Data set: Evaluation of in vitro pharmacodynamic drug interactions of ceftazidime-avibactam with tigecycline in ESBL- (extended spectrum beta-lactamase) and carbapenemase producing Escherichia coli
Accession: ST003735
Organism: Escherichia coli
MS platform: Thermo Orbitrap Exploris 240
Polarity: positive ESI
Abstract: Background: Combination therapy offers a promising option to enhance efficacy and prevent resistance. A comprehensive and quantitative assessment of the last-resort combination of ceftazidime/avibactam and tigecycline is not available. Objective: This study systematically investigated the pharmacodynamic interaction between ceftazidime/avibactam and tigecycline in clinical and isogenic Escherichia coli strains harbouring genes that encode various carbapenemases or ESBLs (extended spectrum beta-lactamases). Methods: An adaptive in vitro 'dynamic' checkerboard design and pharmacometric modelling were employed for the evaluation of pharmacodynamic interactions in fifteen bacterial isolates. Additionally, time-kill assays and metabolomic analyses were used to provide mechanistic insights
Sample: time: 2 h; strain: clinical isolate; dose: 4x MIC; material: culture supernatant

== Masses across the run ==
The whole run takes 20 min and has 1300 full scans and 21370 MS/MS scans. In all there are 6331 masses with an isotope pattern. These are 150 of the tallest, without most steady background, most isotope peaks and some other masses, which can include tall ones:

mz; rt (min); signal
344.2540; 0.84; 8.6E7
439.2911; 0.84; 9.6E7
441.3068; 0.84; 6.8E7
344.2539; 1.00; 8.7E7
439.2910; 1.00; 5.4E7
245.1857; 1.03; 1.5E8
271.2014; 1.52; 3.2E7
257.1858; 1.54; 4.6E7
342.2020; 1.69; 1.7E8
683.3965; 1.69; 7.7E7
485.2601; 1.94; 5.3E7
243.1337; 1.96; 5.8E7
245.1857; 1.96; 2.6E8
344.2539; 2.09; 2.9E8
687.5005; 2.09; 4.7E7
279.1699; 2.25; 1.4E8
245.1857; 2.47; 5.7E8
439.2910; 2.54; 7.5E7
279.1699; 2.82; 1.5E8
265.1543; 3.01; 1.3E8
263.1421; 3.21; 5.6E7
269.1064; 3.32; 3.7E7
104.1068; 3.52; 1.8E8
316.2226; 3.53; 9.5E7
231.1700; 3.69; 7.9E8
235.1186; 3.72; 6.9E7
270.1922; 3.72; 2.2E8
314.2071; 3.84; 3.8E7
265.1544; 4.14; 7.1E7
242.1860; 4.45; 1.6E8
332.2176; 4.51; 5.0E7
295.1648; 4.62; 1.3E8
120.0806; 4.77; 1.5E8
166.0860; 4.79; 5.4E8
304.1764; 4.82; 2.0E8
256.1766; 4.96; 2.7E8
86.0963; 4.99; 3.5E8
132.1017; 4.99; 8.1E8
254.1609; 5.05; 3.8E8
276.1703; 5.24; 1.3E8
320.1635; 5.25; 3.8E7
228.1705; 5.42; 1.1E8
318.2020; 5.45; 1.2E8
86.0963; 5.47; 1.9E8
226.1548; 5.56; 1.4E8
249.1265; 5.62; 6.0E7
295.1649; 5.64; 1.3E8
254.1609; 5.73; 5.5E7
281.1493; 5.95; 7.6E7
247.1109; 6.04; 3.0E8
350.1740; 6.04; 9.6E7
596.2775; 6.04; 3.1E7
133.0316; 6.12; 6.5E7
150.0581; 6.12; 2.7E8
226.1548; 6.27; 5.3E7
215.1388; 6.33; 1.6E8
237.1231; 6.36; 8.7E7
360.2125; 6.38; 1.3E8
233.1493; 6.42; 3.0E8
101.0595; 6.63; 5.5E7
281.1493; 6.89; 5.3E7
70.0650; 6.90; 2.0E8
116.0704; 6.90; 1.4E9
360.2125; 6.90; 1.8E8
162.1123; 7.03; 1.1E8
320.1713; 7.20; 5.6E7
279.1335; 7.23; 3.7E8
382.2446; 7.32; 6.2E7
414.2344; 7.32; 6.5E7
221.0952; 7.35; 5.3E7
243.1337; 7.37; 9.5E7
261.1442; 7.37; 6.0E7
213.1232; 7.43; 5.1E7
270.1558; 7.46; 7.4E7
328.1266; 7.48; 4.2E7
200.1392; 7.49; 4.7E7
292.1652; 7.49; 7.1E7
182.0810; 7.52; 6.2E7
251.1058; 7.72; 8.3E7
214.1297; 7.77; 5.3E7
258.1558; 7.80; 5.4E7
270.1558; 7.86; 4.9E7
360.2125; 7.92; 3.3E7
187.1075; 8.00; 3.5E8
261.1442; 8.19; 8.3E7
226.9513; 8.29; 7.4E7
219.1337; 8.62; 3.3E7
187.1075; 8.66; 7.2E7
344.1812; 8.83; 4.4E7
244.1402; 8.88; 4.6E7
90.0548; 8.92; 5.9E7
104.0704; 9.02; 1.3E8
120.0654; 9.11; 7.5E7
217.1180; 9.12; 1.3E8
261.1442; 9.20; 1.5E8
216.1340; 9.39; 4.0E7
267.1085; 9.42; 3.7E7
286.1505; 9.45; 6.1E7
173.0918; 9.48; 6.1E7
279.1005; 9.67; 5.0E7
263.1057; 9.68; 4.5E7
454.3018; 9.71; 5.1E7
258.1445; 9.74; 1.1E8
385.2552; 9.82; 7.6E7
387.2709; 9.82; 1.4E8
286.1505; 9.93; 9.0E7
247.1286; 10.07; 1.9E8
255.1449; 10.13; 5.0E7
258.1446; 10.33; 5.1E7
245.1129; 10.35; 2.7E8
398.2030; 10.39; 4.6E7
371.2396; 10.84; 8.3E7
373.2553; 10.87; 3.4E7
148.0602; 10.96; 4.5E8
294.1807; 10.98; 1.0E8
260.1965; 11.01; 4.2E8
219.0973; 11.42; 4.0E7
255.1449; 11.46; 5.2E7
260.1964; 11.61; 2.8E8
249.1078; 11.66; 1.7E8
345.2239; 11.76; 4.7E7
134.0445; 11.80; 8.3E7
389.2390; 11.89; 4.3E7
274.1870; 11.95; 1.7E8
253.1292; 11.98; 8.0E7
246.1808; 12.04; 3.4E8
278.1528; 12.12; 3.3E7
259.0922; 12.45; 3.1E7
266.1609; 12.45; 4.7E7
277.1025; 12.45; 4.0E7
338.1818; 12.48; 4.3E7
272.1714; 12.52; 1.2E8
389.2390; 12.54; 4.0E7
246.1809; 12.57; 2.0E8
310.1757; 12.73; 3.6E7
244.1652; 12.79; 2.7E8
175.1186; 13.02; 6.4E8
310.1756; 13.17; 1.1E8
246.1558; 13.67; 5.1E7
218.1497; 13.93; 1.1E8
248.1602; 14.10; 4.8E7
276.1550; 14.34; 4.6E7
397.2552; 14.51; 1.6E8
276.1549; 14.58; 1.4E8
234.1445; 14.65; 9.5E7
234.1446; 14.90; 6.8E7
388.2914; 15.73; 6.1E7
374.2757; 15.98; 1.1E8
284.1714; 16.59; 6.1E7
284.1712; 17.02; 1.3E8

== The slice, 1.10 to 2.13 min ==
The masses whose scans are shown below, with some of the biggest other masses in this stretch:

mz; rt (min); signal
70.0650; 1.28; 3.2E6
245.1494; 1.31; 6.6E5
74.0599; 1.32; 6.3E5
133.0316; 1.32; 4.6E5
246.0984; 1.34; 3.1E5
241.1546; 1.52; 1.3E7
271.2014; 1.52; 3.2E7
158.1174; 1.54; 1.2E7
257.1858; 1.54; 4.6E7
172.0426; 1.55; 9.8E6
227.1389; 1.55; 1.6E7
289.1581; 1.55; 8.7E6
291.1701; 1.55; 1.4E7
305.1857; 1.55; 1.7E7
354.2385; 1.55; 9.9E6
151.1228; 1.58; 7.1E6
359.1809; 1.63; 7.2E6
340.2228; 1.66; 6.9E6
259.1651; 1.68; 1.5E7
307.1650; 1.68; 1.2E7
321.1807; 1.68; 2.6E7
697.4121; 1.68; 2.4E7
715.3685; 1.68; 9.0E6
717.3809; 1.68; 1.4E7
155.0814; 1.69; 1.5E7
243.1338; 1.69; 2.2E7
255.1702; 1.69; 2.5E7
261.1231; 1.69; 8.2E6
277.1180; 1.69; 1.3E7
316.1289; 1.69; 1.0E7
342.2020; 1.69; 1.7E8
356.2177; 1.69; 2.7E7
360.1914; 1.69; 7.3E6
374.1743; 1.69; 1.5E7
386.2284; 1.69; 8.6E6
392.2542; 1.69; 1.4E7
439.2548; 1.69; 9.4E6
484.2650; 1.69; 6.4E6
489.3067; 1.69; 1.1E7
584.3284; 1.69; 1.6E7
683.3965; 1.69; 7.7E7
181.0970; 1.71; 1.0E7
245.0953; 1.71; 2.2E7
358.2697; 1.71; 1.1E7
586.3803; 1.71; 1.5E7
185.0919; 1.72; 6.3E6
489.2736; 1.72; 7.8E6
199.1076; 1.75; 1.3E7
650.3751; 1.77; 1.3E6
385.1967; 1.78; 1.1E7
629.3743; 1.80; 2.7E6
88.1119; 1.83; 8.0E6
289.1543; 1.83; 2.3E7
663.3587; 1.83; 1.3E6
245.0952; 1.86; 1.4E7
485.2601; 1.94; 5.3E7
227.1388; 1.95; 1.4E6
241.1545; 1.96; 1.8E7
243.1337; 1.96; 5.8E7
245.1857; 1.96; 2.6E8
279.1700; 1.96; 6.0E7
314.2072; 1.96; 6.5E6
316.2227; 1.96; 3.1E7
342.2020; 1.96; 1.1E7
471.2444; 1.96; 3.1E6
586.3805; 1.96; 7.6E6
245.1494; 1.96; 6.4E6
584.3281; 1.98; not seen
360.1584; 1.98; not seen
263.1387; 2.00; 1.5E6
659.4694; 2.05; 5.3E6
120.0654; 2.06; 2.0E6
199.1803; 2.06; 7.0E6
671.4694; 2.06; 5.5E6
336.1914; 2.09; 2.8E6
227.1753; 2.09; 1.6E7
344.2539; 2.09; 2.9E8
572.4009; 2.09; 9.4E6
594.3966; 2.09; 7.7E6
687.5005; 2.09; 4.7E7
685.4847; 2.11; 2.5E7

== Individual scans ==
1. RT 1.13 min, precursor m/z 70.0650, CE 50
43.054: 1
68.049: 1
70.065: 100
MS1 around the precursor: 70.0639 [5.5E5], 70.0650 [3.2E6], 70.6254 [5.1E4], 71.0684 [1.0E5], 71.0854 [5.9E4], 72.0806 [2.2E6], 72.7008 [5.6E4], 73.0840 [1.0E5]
The ion is C4H8N+.
Annotated peaks: 70.065: C4H8N+ precursor | 43.054: C3H7+ (HCN lost)

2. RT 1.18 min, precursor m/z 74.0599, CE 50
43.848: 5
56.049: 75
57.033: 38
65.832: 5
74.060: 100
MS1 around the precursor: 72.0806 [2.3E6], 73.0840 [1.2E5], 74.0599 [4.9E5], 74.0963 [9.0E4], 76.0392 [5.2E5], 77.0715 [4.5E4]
C3H8NO+; most likely C3H7NO as [M+H]+. No structure assigned.
Ranked candidates for C3H7NO [M+H]+: Aminoacetone, CC(=O)CN 0.39 | Propanamide, CCC(N)=O 0.09 | 2-aminoprop-2-en-1-ol, C=C(N)CO 0.03 | other 0.49
Annotated peaks: 74.060: C3H8NO+ precursor | 57.033: C3H5O+ (NH3 lost) | 56.049: C3H6N+ (H2O lost)

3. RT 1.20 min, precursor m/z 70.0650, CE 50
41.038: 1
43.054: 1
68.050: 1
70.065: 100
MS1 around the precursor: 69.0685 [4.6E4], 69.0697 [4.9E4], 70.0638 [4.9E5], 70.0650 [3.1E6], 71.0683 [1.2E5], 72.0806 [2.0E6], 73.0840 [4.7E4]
The ion is C4H8N+.
Annotated peaks: 70.065: C4H8N+ precursor | 43.054: C3H7+ (HCN lost) | 41.038: C3H5+ (CH3N lost)

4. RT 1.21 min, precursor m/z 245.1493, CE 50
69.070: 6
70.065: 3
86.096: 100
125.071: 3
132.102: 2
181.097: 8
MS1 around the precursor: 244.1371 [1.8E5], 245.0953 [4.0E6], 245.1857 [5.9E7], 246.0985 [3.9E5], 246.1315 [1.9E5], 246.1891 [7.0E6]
C11H21N2O4+; most likely C11H20N2O4 as [M+H]+. No structure assigned. The spectrum may be mixed.
Annotated peaks: 181.097: C9H13N2O2+ | 86.096: C5H12N+ | 69.070: C5H9+

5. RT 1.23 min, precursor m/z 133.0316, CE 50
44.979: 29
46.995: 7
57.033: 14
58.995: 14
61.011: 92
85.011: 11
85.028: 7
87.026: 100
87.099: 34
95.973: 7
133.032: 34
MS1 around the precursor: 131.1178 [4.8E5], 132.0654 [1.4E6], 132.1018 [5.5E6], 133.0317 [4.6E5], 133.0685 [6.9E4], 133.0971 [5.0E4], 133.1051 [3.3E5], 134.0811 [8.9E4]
C5H9O2S+; most likely C5H8O2S as [M+H]+. No structure assigned.
Ranked candidates for C5H8O2S [M+H]+: 3-methylsulfanyloxolan-2-one, CSC1CCOC1=O 0.19 | other 0.81
Annotated peaks: 133.032: C5H9O2S+ precursor | 87.026: C4H7S+ (CH2O2 lost) | 85.028: C4H5O2+ (CH4S lost) | 85.011: C4H5S+ (CH4O2 lost) | 61.011: C2H5S+ (C3H4O2 lost) | 58.995: C2H3S+ (C3H6O2 lost) | 57.033: C3H5O+ (C2H4OS lost) | 46.995: CH3S+ (C4H6O2 lost) | 44.979: CHS+ (C4H8O2 lost)

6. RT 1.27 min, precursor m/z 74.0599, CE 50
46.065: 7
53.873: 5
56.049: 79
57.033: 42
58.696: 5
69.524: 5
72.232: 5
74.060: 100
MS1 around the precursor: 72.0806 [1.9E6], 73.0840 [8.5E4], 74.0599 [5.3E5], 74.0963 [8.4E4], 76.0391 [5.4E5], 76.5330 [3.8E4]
C3H8NO+; most likely C3H7NO as [M+H]+. No structure assigned.
Ranked candidates for C3H7NO [M+H]+: Aminoacetone, CC(=O)CN 0.39 | Propanamide, CCC(N)=O 0.09 | 2-aminoprop-2-en-1-ol, C=C(N)CO 0.03 | other 0.49
Annotated peaks: 74.060: C3H8NO+ precursor | 57.033: C3H5O+ (NH3 lost) | 56.049: C3H6N+ (H2O lost) | 46.065: C2H8N+ (CO lost)

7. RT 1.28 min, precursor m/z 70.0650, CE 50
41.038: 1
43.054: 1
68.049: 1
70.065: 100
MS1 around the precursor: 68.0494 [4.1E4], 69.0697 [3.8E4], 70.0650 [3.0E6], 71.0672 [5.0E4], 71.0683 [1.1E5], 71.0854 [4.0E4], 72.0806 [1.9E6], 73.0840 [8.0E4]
The ion is C4H8N+.
Annotated peaks: 70.065: C4H8N+ precursor | 43.054: C3H7+ (HCN lost) | 41.038: C3H5+ (CH3N lost)

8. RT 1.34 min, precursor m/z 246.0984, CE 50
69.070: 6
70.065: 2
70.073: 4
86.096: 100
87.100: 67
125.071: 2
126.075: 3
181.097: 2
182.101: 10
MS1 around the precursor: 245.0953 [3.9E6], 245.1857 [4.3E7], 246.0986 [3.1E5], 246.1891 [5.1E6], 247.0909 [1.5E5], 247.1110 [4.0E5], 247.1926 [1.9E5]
C10H17N2O3S+; most likely C10H16N2O3S as [M+H]+. No structure assigned. Class: Carboxylic acids and derivatives. The selected precursor is its M+1 isotope peak. The spectrum may be mixed.

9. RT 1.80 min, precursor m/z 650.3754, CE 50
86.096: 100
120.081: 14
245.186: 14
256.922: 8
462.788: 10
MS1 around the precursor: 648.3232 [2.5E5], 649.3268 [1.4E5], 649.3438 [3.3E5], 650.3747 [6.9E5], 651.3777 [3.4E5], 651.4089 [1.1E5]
Low-mass fragments fit 120.081 C8H10N+, 86.096 C5H12N+.

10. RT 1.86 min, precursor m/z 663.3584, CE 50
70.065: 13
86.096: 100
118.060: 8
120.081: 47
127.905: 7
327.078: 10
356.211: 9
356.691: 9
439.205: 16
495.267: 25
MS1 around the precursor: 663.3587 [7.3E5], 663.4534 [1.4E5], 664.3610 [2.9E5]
Low-mass fragments fit 120.081 C8H10N+, 86.096 C5H12N+, 70.065 C4H8N+.

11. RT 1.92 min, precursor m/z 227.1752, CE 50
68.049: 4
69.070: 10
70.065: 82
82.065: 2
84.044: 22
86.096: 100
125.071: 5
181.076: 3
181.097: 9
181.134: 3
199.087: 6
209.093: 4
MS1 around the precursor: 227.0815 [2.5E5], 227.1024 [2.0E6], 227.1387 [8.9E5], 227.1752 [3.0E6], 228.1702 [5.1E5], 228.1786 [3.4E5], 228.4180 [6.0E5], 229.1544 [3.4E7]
The ion is C12H23N2O2+. Class: Carboxylic acids and derivatives. A better scan would help confirm this. The spectrum may be mixed.
Annotated peaks: 125.071: C6H9N2O+ | 86.096: C5H12N+ | 84.044: C4H6NO+ | 70.065: C4H8N+ | 69.070: C5H9+

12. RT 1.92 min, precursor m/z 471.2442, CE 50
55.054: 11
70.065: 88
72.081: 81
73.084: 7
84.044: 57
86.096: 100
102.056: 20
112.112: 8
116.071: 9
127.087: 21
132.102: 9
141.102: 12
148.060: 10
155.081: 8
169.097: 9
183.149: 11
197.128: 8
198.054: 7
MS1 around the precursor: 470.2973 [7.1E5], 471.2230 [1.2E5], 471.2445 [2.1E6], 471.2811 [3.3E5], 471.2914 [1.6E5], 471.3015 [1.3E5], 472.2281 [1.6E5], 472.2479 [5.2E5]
C21H35N4O8+; most likely C21H34N4O8 as [M+H]+. No structure assigned.
Ranked candidates for C21H34N4O8 [M+H]+: CCC(C)C(NC(=O)C1CCC(=O)N1)C(=O)NC(C(=O)NC(CCC(=O)O)C(=O)O)C(C)C (in silico) 0.15 | CC(C)CC(NC(=O)C1CCC(=O)N1)C(=O)NC(C(=O)NC(CCC(=O)O)C(=O)O)C(C)C (in silico) 0.03 | other 0.82
Annotated peaks: 197.128: C10H17N2O2+ | 183.149: C10H19N2O+ | 169.097: C8H13N2O2+ | 155.081: C7H11N2O2+ | 148.060: C5H10NO4+ | 141.102: C7H13N2O+ | 132.102: C6H14NO2+ | 127.087: C6H11N2O+ | 116.071: C5H10NO2+ | 112.112: C7H14N+ | 102.056: C4H8NO2+ | 86.096: C5H12N+ | 84.044: C4H6NO+ | 72.081: C4H10N+ | 70.065: C4H8N+ | 55.054: C4H7+

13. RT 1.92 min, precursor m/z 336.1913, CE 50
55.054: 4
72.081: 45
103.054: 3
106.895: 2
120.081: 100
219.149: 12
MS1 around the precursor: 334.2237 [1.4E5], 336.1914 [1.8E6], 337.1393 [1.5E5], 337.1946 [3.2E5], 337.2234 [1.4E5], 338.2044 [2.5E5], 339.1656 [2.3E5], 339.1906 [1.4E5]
C17H26N3O4+; most likely C17H25N3O4 as [M+H]+. No structure assigned.
Annotated peaks: 219.149: C13H19N2O+ | 120.081: C8H10N+ | 72.081: C4H10N+

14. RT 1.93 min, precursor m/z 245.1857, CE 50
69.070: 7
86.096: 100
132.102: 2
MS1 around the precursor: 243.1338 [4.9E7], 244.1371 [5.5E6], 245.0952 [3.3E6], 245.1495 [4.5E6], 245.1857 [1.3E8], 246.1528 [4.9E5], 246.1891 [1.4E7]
C12H25N2O3+; most likely C12H24N2O3 as [M+H]+. No structure assigned.
Ranked candidates for C12H24N2O3 [M+H]+: Isoleucylisoleucine, CCC(C)C(N)C(=O)NC(C(=O)O)C(C)CC 0.06 | Leucylleucine, CC(C)CC(N)C(=O)NC(CC(C)C)C(=O)O 0.05 | H-Leu-Ile-OH, CCC(C)C(NC(=O)C(N)CC(C)C)C(=O)O 0.05 | H-Ile-Leu-OH, CCC(C)C(N)C(=O)NC(CC(C)C)C(=O)O 0.04 | other 0.80
Annotated peaks: 86.096: C5H12N+ | 69.070: C5H9+

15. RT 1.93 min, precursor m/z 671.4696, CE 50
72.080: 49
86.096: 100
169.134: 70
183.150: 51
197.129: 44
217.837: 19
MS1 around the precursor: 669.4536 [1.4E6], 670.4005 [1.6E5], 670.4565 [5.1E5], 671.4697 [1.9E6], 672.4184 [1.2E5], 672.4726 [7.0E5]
Low-mass fragments fit 169.134 C9H17N2O+, 86.096 C5H12N+, 72.080 C4H10N+.

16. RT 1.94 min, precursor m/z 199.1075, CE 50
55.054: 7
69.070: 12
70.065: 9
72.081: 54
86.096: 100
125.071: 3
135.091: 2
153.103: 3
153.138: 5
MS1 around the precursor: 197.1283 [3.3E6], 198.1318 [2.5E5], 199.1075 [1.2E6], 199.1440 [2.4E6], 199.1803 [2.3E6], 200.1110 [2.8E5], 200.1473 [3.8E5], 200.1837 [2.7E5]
C9H15N2O3+; most likely C9H14N2O3 as [M+H]+. No structure assigned. The spectrum may be mixed.
Annotated peaks: 86.096: C5H12N+ | 72.081: C4H10N+ | 70.065: C4H8N+ | 69.070: C5H9+ | 55.054: C4H7+

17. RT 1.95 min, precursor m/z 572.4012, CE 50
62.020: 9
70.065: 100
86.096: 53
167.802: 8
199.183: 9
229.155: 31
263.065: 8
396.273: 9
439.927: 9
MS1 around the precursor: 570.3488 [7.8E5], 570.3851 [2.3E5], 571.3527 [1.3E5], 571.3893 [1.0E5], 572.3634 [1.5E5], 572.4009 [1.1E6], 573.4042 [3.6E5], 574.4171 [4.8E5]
Best ion formula, uncertain: C28H54N5O7+. The call may need more than this one scan.
Annotated peaks: 396.273: C22H38NO5+ | 229.155: C11H21N2O3+ | 86.096: C5H12N+ | 70.065: C4H8N+

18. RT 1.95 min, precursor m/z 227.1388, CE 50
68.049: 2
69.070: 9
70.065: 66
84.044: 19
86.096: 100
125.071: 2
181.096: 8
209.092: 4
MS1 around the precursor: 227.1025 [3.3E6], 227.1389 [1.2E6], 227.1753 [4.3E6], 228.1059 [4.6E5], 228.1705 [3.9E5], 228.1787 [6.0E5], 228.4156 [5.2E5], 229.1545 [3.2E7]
C11H19N2O3+; most likely C11H18N2O3 as [M+H]+. No structure assigned. Class: Carboxylic acids and derivatives. The spectrum may be mixed.
Ranked candidates for C11H18N2O3 [M+H]+: CCC(C)C1NC(=O)C2C(O)CCN2C1=O 0.08 | CCC(C)C1NC(=O)C2CCC(O)N2C1=O 0.05 | cyclo(2-Hydroxy-Pro-Leu), CC(C)CC1NC(=O)C2(O)CCCN2C1=O 0.04 | Staphyloamide A, CCC(C)C1NC(=O)C2(O)CCCN2C1=O 0.04 | CC(C)CC1NC(=O)C2C(O)CCN2C1=O 0.03 | other 0.76
Annotated peaks: 181.096: C9H13N2O2+ (C2H6O lost) | 86.096: C5H12N+ | 84.044: C4H6NO+ | 70.065: C4H8N+ | 69.070: C5H9+

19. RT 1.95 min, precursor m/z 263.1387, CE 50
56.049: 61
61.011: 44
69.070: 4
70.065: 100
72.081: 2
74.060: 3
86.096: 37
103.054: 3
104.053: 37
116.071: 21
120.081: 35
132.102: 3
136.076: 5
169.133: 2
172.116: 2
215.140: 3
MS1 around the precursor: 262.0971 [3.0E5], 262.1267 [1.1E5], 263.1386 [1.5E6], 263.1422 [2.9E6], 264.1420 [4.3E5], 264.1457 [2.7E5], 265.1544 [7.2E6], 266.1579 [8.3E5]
C14H19N2O3+; most likely C14H18N2O3 as [M+H]+. No structure assigned. A better scan would help confirm this. The spectrum may be mixed.
Ranked candidates for C14H18N2O3 [M+H]+: Prolylyphenylalanine, O=C(O)C(Cc1ccccc1)NC(=O)C1CCCN1 0.24 | other 0.76
Annotated peaks: 136.076: C8H10NO+ | 120.081: C8H10N+ | 116.071: C5H10NO2+ | 86.096: C5H12N+ | 70.065: C4H8N+ | 69.070: C5H9+ | 56.049: C3H6N+

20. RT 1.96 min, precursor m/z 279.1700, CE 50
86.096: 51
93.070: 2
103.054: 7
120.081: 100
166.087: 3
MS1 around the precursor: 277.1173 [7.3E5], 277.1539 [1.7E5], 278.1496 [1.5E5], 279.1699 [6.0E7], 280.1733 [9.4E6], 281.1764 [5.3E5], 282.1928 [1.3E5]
[M+H]+ of C15H22N2O3; a weak lead is H-Phe-Leu-OH, CC(C)CC(NC(=O)C(N)Cc1ccccc1)C(=O)O or something close to it. Class: Carboxylic acids and derivatives.
Annotated peaks: 120.081: C8H10N+ | 103.054: C8H7+ | 86.096: C5H12N+

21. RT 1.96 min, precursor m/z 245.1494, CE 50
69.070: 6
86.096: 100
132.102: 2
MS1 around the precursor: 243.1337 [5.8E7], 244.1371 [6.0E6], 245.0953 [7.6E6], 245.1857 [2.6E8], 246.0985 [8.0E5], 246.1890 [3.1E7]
C11H21N2O4+; most likely C11H20N2O4 as [M+H]+. No structure assigned. Class: Carboxylic acids and derivatives. The spectrum may be mixed.
Annotated peaks: 86.096: C5H12N+ | 69.070: C5H9+

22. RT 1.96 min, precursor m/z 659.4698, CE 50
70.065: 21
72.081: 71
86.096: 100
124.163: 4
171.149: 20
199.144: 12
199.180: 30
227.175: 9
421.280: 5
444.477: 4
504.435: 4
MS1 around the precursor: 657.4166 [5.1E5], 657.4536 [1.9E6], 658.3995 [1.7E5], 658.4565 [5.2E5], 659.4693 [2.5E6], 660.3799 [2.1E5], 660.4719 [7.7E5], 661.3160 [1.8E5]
Best ion formula, uncertain: C32H63N6O8+.
Ranked candidates for C16H31N3O4 [2M+H]+: Val-Leu-Val, CC(C)CC(NC(=O)C(N)C(C)C)C(=O)NC(C(=O)O)C(C)C 0.18 | Val-Val-Ile, CCC(C)C(NC(=O)C(NC(=O)C(N)C(C)C)C(C)C)C(=O)O 0.08 | Val-Ile-Val, CCC(C)C(NC(=O)C(N)C(C)C)C(=O)NC(C(=O)O)C(C)C 0.05 | Val-Val-Leu, CC(C)CC(NC(=O)C(NC(=O)C(N)C(C)C)C(C)C)C(=O)O 0.04 | other 0.65
Annotated peaks: 421.280: C21H41O8+ | 227.175: C12H23N2O2+ | 199.180: C11H23N2O+ | 199.144: C10H19N2O2+ | 171.149: C9H19N2O+ | 86.096: C5H12N+ | 72.081: C4H10N+ | 70.065: C4H8N+

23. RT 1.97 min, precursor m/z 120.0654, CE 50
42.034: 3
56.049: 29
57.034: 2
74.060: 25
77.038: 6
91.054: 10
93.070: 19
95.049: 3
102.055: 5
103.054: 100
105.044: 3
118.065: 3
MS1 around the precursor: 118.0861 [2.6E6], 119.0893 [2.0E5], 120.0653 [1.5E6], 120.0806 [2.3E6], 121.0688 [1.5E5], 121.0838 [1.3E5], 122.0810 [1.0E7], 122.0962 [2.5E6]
The ion is C4H10NO3+. The spectrum may be mixed.

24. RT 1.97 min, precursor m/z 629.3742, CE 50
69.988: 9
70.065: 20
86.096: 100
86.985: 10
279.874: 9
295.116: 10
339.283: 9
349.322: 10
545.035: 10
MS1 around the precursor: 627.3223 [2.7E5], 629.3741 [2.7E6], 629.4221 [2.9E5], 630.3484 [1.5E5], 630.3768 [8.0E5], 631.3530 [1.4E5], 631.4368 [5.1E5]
Low-mass fragments fit 86.096 C5H12N+, 70.065 C4H8N+.

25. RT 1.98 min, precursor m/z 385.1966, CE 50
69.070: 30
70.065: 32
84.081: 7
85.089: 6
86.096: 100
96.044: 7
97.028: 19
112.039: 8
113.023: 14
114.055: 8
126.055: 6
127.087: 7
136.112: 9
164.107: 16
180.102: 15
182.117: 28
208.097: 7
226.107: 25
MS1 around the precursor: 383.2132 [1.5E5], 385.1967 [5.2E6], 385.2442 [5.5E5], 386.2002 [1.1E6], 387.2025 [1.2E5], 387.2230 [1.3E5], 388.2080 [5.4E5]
Neutral losses: C8H13NO5 to 182.117. Tentative formulas, best first: C18H29N2O7+ 0.76. Top candidate: [M+H]+ of C18H28N2O7. Under C18H29N2O7+: fragments: 226.107 C11H16NO4+, 208.097 C11H14NO3+, 182.117 C10H16NO2+, 180.102 C10H14NO2+, 164.107 C10H14NO+, 136.112 C9H14N+, 127.087 C6H11N2O+, 126.055 C6H8NO2+, 114.055 C5H8NO2+, 113.023 C5H5O3+, 112.039 C5H6NO2+, 97.028 C5H5O2+, 96.044 C5H6NO+, 86.096 C5H12N+, 84.081 C5H10N+, 70.065 C4H8N+, 69.070 C5H9+.

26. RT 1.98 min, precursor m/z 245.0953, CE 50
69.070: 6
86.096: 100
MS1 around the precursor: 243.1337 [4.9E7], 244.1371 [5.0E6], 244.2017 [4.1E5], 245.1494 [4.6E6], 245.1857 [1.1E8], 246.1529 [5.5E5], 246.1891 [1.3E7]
C10H17N2O3S+; most likely C10H16N2O3S as [M+H]+. No structure assigned. Class: Carboxylic acids and derivatives. The spectrum may be mixed.
Ranked candidates for C10H16N2O3S [M+H]+: Cyclo(L-Pro-OMet), C[S+]([O-])CCC1NC(=O)C2CCCN2C1=O 0.15 | other 0.85
Annotated peaks: 86.096: C5H12N+ | 69.070: C5H9+

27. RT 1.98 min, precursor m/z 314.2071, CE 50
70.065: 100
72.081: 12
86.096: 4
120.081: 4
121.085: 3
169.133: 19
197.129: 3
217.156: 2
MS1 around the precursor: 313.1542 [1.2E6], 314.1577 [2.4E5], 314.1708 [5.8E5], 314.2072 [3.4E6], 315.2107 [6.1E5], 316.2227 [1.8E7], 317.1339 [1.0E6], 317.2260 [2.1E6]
[M+H]+ of C15H27N3O4; a weak lead is Pro-Val-Val, CC(C)C(NC(=O)C(NC(=O)C1CCCN1)C(C)C)C(=O)O or something close to it.
Annotated peaks: 169.133: C9H17N2O+ | 120.081: C8H10N+ | 72.081: C4H10N+ | 70.065: C4H8N+

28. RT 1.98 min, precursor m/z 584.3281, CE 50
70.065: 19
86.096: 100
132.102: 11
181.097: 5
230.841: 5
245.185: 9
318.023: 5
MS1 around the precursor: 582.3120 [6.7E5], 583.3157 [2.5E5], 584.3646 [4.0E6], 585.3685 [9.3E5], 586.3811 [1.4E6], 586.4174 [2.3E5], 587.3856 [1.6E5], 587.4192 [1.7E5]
Low-mass fragments fit 132.102 C6H14NO2+, 86.096 C5H12N+, 70.065 C4H8N+.

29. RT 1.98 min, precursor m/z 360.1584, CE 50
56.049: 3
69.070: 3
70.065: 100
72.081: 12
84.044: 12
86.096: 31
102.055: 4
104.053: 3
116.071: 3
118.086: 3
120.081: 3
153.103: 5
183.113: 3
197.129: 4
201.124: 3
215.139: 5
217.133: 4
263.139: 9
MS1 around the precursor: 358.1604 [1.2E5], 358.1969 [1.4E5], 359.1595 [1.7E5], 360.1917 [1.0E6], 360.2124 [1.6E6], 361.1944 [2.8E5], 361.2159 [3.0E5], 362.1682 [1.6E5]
Best ion formula, uncertain: C15H26N3O5S+.
Annotated peaks: 263.139: C14H19N2O3+ | 215.139: C10H19N2O3+ | 153.103: C8H13N2O+ | 86.096: C5H12N+ | 84.044: C4H6NO+ | 72.081: C4H10N+ | 70.065: C4H8N+

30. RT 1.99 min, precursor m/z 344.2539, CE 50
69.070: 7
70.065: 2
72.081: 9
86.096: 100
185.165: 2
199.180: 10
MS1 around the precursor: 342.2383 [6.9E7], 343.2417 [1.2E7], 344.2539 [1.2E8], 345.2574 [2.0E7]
C17H34N3O4+; most likely C17H33N3O4 as [M+H]+. No structure assigned.
Ranked candidates for C17H33N3O4 [M+H]+: Ile-Ile-Val, CCC(C)C(N)C(=O)NC(C(=O)NC(C(=O)O)C(C)C)C(C)CC 0.08 | Leu-Ile-Val, CCC(C)C(NC(=O)C(N)CC(C)C)C(=O)NC(C(=O)O)C(C)C 0.07 | Ile-Leu-Val, CCC(C)C(N)C(=O)NC(CC(C)C)C(=O)NC(C(=O)O)C(C)C 0.06 | Leu-Leu-Val, CC(C)CC(N)C(=O)NC(CC(C)C)C(=O)NC(C(=O)O)C(C)C 0.04 | other 0.75
Annotated peaks: 199.180: C11H23N2O+ | 86.096: C5H12N+ | 72.081: C4H10N+ | 69.070: C5H9+

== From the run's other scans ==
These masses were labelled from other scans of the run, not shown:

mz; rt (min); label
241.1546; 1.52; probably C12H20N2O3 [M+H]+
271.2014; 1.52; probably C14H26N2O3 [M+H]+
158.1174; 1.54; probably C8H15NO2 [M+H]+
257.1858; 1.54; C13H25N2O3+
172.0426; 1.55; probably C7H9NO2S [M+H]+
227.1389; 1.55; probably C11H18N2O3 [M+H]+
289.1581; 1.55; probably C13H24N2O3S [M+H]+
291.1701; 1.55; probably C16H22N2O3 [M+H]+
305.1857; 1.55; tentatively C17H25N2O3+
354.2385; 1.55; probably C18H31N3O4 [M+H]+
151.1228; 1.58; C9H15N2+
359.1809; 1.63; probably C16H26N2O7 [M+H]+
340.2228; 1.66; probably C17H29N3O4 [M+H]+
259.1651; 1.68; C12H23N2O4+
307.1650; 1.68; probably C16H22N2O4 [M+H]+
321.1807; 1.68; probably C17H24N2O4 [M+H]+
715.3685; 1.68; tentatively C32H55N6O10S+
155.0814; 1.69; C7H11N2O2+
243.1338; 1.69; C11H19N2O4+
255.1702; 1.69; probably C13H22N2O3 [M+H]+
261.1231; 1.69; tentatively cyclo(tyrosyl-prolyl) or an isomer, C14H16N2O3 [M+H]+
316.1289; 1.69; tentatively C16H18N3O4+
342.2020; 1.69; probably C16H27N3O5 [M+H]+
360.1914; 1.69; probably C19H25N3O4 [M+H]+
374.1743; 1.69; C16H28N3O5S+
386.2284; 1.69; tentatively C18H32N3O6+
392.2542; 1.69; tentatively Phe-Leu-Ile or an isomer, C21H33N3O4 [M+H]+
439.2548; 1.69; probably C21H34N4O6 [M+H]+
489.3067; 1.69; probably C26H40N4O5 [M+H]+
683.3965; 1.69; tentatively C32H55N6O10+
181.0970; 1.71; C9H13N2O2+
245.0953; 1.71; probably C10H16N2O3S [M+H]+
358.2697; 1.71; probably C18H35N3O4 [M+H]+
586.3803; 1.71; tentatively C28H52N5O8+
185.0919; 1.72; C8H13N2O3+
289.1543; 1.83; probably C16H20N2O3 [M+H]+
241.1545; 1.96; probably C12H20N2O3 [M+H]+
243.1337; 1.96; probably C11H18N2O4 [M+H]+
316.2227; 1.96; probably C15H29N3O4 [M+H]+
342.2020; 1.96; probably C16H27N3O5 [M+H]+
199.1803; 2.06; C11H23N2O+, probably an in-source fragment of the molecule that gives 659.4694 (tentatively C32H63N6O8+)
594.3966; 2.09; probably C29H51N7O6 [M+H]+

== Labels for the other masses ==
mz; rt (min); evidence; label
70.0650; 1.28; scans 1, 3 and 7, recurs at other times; C4H8N+ (perhaps background, or a peak's tail)
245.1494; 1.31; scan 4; probably C11H20N2O4 [M+H]+ (the spectrum may be mixed)
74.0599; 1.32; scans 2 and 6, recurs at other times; probably C3H7NO [M+H]+ (perhaps background, or a peak's tail)
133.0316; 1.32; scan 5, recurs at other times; probably C5H8O2S [M+H]+ (perhaps background, or a peak's tail)
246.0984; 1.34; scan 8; perhaps an isotope peak of C10H17N2O3S+
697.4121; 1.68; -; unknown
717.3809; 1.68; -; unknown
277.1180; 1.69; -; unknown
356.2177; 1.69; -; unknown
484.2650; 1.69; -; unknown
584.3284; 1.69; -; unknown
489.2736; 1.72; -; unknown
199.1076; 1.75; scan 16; probably C9H14N2O3 [M+H]+ (the spectrum may be mixed)
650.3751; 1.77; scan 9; unknown
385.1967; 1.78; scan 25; unknown
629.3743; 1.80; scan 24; unknown
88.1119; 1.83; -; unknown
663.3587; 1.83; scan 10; unknown
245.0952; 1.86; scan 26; probably C10H16N2O3S [M+H]+ (the spectrum may be mixed)
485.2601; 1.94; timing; probably [2M+H]+ of the molecule that gives 243.1337 (C11H18N2O4)
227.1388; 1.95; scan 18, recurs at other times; probably C11H18N2O3 [M+H]+ (the spectrum may be mixed) (perhaps background, or a peak's tail)
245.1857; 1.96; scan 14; probably C12H24N2O3 [M+H]+
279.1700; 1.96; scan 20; tentatively H-Phe-Leu-OH or an isomer, C15H22N2O3 [M+H]+
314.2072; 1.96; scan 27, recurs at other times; tentatively Pro-Val-Val or an isomer, C15H27N3O4 [M+H]+ (perhaps background, or a peak's tail)
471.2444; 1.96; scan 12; probably C21H34N4O8 [M+H]+
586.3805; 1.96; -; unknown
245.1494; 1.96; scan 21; probably C11H20N2O4 [M+H]+ (the spectrum may be mixed)
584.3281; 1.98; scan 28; unknown
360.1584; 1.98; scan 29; tentatively C15H26N3O5S+ (not in the survey scan, so doubtful)
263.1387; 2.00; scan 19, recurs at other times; probably C14H18N2O3 [M+H]+ (the spectrum may be mixed) (perhaps background, or a peak's tail)
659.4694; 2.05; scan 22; tentatively C32H63N6O8+
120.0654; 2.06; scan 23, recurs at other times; probably C4H10NO3+ (the spectrum may be mixed) (perhaps background, or a peak's tail)
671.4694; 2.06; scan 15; unknown
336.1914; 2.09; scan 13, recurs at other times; probably C17H25N3O4 [M+H]+ (perhaps background, or a peak's tail)
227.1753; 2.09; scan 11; probably C12H23N2O2+ (the spectrum may be mixed)
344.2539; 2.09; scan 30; probably C17H33N3O4 [M+H]+
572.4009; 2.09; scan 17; tentatively C28H54N5O7+
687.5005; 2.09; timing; probably [2M+H]+ of the molecule that gives 344.2539 (C17H33N3O4)
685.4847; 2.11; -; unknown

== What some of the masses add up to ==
- At 1.96 min, 2 masses probably come from one molecule, C11H18N2O4: 243.1337 [M+H]+ and 485.2601 [2M+H]+.
- At 2.09 min, 2 masses probably come from one molecule, C17H33N3O4: 344.2539 [M+H]+ and 687.5005 [2M+H]+.